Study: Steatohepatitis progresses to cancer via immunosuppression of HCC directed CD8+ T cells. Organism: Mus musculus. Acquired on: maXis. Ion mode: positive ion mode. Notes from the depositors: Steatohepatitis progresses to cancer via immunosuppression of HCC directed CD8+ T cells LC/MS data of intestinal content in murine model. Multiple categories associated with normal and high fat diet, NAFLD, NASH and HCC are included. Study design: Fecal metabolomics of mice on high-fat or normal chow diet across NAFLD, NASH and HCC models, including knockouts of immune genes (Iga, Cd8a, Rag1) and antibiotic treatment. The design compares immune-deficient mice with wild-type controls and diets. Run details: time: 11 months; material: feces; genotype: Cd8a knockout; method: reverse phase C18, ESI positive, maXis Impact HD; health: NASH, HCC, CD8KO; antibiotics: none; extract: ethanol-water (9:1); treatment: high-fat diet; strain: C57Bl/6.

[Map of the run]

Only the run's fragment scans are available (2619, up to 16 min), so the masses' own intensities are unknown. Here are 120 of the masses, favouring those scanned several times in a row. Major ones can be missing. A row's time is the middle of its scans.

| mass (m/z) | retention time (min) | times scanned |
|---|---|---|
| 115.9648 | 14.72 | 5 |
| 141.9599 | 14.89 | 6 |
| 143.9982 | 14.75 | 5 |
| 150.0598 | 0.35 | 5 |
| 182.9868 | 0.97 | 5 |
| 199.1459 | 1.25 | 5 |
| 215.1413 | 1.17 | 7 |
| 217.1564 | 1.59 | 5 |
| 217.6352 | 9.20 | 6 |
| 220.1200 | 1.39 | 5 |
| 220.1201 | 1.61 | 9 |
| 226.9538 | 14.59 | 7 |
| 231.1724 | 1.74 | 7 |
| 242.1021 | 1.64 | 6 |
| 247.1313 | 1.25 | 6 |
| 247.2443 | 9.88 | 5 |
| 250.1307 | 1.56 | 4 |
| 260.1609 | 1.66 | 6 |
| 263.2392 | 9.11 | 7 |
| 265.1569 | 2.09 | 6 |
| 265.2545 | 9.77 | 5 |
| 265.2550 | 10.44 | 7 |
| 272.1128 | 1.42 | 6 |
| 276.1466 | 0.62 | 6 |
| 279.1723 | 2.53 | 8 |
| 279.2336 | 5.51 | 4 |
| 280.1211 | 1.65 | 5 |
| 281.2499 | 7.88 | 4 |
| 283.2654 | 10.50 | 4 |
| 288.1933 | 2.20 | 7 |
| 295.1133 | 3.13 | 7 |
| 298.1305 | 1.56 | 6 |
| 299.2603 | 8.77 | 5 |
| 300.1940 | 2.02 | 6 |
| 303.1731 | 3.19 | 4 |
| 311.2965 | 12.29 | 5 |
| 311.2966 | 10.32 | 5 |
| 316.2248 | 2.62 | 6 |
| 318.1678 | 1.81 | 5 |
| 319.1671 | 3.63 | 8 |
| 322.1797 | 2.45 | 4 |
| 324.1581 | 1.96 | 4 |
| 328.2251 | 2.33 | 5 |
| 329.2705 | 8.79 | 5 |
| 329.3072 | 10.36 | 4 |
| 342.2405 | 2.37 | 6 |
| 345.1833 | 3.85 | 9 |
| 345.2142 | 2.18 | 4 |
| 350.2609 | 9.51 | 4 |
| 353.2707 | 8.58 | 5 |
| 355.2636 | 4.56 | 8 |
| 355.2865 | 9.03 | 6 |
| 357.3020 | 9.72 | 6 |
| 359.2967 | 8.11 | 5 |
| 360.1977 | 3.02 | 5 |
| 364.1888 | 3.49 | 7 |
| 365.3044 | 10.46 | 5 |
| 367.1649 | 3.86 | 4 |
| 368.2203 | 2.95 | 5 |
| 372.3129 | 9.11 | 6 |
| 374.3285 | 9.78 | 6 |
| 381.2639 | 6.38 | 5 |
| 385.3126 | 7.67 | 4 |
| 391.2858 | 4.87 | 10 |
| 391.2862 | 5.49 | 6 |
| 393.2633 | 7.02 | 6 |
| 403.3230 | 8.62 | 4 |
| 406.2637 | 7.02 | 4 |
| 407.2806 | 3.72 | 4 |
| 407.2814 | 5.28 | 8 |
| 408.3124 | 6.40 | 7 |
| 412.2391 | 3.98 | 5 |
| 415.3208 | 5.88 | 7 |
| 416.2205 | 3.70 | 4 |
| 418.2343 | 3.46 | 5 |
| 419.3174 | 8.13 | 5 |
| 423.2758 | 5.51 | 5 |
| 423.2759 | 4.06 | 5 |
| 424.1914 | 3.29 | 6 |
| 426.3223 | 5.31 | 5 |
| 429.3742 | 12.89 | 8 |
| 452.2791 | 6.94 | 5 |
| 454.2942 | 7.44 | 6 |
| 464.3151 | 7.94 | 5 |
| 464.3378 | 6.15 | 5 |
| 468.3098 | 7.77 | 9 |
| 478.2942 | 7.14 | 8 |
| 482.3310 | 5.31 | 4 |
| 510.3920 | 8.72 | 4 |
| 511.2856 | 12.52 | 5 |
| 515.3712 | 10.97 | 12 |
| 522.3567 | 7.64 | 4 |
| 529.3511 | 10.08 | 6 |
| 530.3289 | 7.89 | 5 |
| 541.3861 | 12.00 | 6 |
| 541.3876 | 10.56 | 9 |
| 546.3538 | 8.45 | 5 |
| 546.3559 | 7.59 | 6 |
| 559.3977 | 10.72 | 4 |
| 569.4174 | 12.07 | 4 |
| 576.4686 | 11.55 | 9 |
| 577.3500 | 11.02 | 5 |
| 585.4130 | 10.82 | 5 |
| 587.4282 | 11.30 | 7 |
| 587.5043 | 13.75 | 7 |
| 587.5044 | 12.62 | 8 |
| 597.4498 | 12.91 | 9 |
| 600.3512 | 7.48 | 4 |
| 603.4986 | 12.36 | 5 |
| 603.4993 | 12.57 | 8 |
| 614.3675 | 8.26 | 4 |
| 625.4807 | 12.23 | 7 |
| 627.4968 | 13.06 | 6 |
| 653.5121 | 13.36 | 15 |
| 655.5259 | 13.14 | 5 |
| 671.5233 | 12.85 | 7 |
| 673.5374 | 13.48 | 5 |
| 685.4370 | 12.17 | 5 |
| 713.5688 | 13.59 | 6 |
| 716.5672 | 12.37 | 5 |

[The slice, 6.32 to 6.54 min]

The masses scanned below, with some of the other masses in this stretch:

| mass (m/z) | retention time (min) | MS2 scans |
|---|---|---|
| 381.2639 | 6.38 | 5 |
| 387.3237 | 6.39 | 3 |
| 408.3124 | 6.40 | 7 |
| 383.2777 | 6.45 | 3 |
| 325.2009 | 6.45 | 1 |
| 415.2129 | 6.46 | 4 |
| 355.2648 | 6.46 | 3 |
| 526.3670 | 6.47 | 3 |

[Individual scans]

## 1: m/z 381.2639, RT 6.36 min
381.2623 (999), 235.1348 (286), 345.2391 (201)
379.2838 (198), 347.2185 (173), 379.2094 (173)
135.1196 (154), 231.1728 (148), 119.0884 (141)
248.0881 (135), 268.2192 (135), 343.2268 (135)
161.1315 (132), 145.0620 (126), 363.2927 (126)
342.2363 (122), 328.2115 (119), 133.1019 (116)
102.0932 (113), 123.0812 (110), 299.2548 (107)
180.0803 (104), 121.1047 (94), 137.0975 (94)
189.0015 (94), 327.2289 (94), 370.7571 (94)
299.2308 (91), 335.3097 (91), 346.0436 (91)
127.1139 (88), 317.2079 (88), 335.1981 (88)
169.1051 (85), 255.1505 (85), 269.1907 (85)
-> Ion formula probably C22H37O5+.

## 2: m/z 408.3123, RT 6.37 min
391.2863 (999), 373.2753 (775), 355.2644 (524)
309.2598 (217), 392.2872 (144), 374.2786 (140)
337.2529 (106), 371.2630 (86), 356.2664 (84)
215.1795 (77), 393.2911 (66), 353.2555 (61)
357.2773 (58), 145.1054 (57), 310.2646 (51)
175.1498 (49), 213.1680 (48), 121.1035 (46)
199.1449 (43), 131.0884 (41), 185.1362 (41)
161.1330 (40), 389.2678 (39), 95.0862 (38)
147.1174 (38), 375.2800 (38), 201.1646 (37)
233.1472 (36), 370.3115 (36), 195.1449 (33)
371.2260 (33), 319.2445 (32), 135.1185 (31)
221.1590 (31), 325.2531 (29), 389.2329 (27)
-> Tentatively 12-Ketolithocholic acid, CC(CCC(=O)O)C1CCC2C3CCC4CC(O)CCC4(C)C3CC(=O)C12C (C24H38O4, [M+NH4]+). Class: Steroids and steroid derivatives.
Peaks: m/z 161.1330 C12H17+ | m/z 175.1498 C13H19+ | m/z 215.1795 C16H23+ | m/z 309.2598 C23H33+ | m/z 337.2529 C24H33O+ | m/z 355.2644 C24H35O2+ (2 H2O + NH3 lost) | m/z 373.2753 C24H37O3+ (H2O + NH3 lost) | m/z 391.2863 C24H39O4+ (NH3 lost)
Ranked candidates for C24H38O4 [M+NH4]+: 12-Ketolithocholic acid, CC(CCC(=O)O)C1CCC2C3CCC4CC(O)CCC4(C)C3CC(=O)C12C 0.54 | 7beta-Hydroxy-12-oxo-5beta-cholan-24-oic Acid, CC(CCC(=O)O)C1CCC2C3C(O)CC4CCCCC4(C)C3CC(=O)C12C 0.07 | 3a,7k-chenodeoxy-cholic-acid, CC(CCC(=O)O)C1CCC2C3C(=O)CC4CC(O)CCC4(C)C3CCC12C 0.06 | not listed 0.33

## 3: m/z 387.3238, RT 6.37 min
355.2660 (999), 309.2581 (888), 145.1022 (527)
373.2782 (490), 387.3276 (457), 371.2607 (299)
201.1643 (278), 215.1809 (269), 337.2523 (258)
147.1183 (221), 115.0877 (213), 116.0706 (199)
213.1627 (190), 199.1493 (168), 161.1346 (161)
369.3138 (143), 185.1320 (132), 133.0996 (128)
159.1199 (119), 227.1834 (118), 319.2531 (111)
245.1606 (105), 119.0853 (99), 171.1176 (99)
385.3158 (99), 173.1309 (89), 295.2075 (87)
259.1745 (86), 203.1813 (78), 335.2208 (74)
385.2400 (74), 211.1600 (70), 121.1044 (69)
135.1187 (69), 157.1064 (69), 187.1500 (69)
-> Ion formula probably C21H43N2O4+.
Peaks: m/z 115.0877 C5H11N2O+ | m/z 116.0706 C5H10NO2+ | m/z 119.0853 C9H11+ | m/z 135.1187 C10H15+ | m/z 145.1022 C11H13+ | m/z 147.1183 C11H15+ | m/z 161.1346 C12H17+ | m/z 171.1176 C13H15+ | m/z 173.1309 C8H17N2O2+ | m/z 185.1320 C14H17+ | m/z 187.1500 C14H19+ | m/z 199.1493 C15H19+ | m/z 201.1643 C15H21+ | m/z 203.1813 C15H23+ | m/z 213.1627 C11H21N2O2+ | m/z 309.2581 C18H33N2O2+ | m/z 369.3138 C21H41N2O3+ (H2O lost) | m/z 387.3276 C21H43N2O4+ precursor

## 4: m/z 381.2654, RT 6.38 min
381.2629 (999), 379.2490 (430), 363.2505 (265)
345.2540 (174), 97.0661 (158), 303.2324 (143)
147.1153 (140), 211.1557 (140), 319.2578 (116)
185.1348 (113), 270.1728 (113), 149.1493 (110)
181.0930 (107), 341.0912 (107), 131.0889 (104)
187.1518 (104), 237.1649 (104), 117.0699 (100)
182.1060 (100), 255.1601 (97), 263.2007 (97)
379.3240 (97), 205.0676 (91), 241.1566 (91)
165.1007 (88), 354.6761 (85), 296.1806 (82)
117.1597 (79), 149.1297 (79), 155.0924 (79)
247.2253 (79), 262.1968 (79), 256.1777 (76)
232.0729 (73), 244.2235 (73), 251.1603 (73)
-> Ion formula probably C22H37O5+. A better scan would help confirm this.

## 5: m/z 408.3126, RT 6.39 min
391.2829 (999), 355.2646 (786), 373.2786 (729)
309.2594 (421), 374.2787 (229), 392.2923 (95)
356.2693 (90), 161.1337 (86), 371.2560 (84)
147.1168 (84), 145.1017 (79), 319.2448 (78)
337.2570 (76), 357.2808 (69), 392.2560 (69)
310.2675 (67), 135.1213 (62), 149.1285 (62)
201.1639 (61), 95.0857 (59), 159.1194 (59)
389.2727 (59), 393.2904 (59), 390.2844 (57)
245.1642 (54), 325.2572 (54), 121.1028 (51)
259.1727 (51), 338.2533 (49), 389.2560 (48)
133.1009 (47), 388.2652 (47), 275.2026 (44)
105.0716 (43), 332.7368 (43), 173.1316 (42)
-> Tentatively 12-Ketolithocholic acid, CC(CCC(=O)O)C1CCC2C3CCC4CC(O)CCC4(C)C3CC(=O)C12C (C24H38O4, [M+NH4]+). Class: Steroids and steroid derivatives.
Peaks: m/z 95.0857 C7H11+ | m/z 105.0716 C8H9+ | m/z 121.1028 C9H13+ | m/z 133.1009 C10H13+ | m/z 145.1017 C11H13+ | m/z 147.1168 C11H15+ | m/z 161.1337 C12H17+ | m/z 201.1639 C15H21+ | m/z 275.2026 C18H27O2+ | m/z 309.2594 C23H33+ | m/z 319.2448 C24H31+ | m/z 325.2572 C23H33O+ | m/z 337.2570 C24H33O+ | m/z 355.2646 C24H35O2+ (2 H2O + NH3 lost) | m/z 373.2786 C24H37O3+ (H2O + NH3 lost) | m/z 391.2829 C24H39O4+ (NH3 lost)
Ranked candidates for C24H38O4 [M+NH4]+: 12-Ketolithocholic acid, CC(CCC(=O)O)C1CCC2C3CCC4CC(O)CCC4(C)C3CC(=O)C12C 0.55 | 7beta-Hydroxy-12-oxo-5beta-cholan-24-oic Acid, CC(CCC(=O)O)C1CCC2C3C(O)CC4CCCCC4(C)C3CC(=O)C12C 0.07 | 3a,7k-chenodeoxy-cholic-acid, CC(CCC(=O)O)C1CCC2C3C(=O)CC4CC(O)CCC4(C)C3CCC12C 0.06 | not listed 0.32

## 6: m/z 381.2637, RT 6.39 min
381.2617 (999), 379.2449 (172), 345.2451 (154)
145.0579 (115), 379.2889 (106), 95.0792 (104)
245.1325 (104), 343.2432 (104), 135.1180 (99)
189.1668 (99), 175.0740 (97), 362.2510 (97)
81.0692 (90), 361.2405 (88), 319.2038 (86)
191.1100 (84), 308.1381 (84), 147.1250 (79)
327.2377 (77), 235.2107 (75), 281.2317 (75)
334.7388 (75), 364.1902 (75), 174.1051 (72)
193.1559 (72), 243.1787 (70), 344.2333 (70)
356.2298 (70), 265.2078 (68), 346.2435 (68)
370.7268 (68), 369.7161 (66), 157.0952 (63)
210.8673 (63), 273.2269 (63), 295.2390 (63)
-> Ion formula probably C22H37O5+. A better scan would help confirm this.

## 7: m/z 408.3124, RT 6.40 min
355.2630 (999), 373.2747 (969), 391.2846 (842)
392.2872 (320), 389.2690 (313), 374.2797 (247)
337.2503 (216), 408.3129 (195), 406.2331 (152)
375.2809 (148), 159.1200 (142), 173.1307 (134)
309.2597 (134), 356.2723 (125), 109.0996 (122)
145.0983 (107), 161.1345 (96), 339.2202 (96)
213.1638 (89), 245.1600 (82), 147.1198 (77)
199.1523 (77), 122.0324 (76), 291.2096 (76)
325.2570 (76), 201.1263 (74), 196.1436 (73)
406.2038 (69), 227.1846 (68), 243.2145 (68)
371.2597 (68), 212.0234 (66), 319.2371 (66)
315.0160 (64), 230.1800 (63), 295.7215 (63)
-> Composition C24H42NO4+; not identified further. Class: Steroids and steroid derivatives. A better scan would help confirm this.
Peaks: m/z 161.1345 C12H17+ | m/z 213.1638 C16H21+ | m/z 291.2096 C22H27+ | m/z 309.2597 C23H33+ | m/z 325.2570 C23H33O+ | m/z 355.2630 C24H35O2+ (2 H2O + NH3 lost) | m/z 373.2747 C24H37O3+ (H2O + NH3 lost) | m/z 391.2846 C24H39O4+ (NH3 lost) | m/z 408.3129 C24H42NO4+ precursor

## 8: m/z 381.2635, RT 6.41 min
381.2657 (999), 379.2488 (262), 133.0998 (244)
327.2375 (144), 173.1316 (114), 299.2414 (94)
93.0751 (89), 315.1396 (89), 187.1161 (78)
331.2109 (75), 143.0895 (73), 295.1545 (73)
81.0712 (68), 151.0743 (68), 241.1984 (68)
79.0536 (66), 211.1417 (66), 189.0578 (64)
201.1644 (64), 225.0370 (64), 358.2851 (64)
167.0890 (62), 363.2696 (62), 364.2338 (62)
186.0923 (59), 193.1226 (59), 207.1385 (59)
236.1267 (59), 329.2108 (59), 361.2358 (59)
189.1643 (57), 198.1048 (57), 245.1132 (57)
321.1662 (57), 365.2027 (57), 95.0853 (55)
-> Ion formula probably C22H37O5+. A better scan would help confirm this.

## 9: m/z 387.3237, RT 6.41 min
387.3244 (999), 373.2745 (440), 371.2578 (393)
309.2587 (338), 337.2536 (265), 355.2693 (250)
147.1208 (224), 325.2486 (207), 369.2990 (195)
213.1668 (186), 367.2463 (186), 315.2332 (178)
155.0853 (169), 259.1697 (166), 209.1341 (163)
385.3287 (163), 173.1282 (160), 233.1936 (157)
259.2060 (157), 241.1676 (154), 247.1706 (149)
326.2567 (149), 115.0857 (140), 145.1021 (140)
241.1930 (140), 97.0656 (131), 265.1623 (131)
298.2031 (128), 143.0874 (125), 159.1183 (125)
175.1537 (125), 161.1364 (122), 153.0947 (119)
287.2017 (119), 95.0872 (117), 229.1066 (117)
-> Ion formula probably C21H43N2O4+. A better scan would help confirm this. Some main peaks are unassigned, so the spectrum may be mixed.

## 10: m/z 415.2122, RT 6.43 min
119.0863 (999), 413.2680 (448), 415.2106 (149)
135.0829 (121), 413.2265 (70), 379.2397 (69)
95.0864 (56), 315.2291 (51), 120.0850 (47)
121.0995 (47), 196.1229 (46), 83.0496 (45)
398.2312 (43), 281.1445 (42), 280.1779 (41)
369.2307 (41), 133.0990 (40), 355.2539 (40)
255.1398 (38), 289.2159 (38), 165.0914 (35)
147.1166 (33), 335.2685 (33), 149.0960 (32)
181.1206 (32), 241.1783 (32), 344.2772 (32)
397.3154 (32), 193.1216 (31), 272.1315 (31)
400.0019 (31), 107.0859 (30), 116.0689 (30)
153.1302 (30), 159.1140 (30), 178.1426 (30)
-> Likely formula C24H30O6 ([M+H]+, ion C24H31O6+).
Peaks: m/z 83.0496 C5H7O+ | m/z 95.0864 C7H11+ | m/z 119.0863 C9H11+ | m/z 415.2106 C24H31O6+ precursor
Ranked candidates for C24H30O6 [M+H]+: Dimethyldibenzylidene sorbitol, Cc1ccc(C2OC3COC(c4ccc(C)c(C)c4)OC3C(C(O)CO)O2)cc1C 0.14 | Austinoneol, C=C1C2(C)CC3=C(C)C4(C=CC(=O)OC4(C)C)CCC3(C)C1(C(=O)OC)C(=O)C2O 0.09 | CCc1ccc(C2OC3COC(c4ccc(CC)cc4)OC3C(C(O)CO)O2)cc1 0.05 | not listed 0.72

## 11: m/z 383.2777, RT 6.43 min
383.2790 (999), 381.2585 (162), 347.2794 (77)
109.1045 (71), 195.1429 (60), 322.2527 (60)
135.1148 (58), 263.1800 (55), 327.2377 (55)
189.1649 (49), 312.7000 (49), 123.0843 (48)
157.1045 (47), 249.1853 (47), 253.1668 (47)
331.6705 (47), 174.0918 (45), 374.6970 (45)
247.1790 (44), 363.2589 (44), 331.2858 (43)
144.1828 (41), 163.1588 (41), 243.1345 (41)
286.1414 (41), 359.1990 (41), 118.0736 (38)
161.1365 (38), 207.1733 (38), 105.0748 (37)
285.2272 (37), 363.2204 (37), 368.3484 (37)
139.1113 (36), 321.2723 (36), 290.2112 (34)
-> Ion formula probably C22H39O5+. A better scan would help confirm this.

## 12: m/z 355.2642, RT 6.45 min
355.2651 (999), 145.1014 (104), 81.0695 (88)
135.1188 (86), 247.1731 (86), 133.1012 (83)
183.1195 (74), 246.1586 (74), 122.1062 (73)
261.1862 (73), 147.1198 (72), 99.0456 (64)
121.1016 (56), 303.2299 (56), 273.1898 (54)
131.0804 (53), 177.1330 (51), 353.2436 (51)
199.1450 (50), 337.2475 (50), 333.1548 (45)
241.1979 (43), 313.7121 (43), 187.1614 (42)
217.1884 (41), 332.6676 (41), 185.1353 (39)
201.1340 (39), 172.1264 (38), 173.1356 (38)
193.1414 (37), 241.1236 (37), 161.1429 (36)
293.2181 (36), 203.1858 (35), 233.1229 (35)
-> Ion formula probably C24H35O2+.

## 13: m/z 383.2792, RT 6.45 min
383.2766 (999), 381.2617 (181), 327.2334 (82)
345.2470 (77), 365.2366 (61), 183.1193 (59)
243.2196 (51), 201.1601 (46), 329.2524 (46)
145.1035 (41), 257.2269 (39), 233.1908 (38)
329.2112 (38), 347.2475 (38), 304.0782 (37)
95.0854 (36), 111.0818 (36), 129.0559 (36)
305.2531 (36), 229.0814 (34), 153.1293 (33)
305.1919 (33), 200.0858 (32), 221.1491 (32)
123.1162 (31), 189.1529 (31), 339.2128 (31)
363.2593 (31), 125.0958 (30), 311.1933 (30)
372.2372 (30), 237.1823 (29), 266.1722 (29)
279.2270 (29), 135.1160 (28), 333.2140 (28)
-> Small ions: 153.1293 C10H17O+.

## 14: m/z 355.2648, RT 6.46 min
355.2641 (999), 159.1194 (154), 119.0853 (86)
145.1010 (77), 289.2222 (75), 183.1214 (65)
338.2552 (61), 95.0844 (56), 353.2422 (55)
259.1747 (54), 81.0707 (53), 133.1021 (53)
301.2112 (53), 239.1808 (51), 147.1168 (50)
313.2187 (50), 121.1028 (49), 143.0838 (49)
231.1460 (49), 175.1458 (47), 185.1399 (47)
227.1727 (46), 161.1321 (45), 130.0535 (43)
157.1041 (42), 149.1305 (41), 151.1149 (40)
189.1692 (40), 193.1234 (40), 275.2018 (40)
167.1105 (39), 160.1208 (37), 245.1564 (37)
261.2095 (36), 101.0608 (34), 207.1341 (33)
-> Ion formula probably C24H35O2+.

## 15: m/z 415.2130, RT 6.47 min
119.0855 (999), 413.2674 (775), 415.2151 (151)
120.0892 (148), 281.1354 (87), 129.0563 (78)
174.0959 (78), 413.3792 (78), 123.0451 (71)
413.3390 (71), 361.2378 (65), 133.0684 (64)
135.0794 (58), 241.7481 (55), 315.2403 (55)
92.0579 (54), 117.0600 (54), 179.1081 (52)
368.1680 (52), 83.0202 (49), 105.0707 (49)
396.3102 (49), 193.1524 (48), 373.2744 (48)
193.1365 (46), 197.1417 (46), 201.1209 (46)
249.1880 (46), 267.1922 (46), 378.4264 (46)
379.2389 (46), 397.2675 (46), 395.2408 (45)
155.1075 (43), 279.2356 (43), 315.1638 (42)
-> Likely formula C24H30O6 ([M+H]+, ion C24H31O6+).
Peaks: m/z 105.0707 C8H9+ | m/z 119.0855 C9H11+ | m/z 123.0451 C7H7O2+ | m/z 129.0563 C6H9O3+ | m/z 155.1075 C9H15O2+ | m/z 179.1081 C11H15O2+ | m/z 249.1880 C16H25O2+ | m/z 281.1354 C22H17+ | m/z 315.1638 C19H23O4+ | m/z 415.2151 C24H31O6+ precursor

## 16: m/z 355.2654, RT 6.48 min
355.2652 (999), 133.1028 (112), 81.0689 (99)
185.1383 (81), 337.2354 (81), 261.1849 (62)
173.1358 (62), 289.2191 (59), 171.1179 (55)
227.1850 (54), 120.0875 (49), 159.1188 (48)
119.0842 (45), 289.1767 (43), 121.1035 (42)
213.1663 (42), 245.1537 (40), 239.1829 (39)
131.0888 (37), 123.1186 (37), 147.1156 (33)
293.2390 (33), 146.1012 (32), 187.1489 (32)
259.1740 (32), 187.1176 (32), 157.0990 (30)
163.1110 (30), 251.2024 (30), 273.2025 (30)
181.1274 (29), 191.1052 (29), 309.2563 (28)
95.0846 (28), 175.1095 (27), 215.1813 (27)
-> Ion formula probably C24H35O2+.

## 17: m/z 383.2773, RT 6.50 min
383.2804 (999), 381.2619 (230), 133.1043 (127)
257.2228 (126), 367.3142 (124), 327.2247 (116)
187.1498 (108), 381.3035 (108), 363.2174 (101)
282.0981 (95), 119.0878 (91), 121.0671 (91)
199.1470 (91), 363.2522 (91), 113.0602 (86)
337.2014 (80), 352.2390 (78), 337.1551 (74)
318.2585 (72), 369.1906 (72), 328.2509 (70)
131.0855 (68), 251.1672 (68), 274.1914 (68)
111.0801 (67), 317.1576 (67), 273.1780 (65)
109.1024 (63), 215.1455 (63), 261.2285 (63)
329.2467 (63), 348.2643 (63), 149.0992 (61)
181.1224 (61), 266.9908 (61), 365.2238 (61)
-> Losses from the precursor: 3 H2O to 329.2467. Small ions: 109.1024 C8H13+.

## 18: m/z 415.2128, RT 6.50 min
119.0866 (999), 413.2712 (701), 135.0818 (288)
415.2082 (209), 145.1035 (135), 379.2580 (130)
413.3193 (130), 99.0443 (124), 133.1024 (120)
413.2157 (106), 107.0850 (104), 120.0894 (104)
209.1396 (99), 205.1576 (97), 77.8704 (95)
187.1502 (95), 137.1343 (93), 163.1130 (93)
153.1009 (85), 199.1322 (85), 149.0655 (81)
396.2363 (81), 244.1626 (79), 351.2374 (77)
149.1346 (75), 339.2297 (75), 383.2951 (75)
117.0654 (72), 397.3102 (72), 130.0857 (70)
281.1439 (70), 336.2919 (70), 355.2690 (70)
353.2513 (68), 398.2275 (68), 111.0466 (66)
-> Ion formula probably C24H31O6+.
Peaks: m/z 99.0443 C5H7O2+ | m/z 107.0850 C8H11+ | m/z 119.0866 C9H11+ | m/z 133.1024 C10H13+ | m/z 135.0818 C9H11O+ | m/z 137.1343 C10H17+ | m/z 149.1346 C11H17+ | m/z 163.1130 C11H15O+ | m/z 187.1502 C14H19+ | m/z 199.1322 C11H19O3+ | m/z 209.1396 C9H21O5+

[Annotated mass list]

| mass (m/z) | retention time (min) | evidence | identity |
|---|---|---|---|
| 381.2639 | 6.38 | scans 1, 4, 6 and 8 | tentatively C22H37O5+ |
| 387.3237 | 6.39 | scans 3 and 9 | tentatively C21H43N2O4+ |
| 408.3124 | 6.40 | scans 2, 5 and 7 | tentatively 12-Ketolithocholic acid, C24H38O4 [M+NH4]+ |
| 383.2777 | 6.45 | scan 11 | tentatively C22H39O5+ |
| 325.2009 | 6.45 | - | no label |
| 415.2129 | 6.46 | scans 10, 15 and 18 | probably C24H30O6 [M+H]+ |
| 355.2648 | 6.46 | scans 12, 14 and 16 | tentatively C24H35O2+ |
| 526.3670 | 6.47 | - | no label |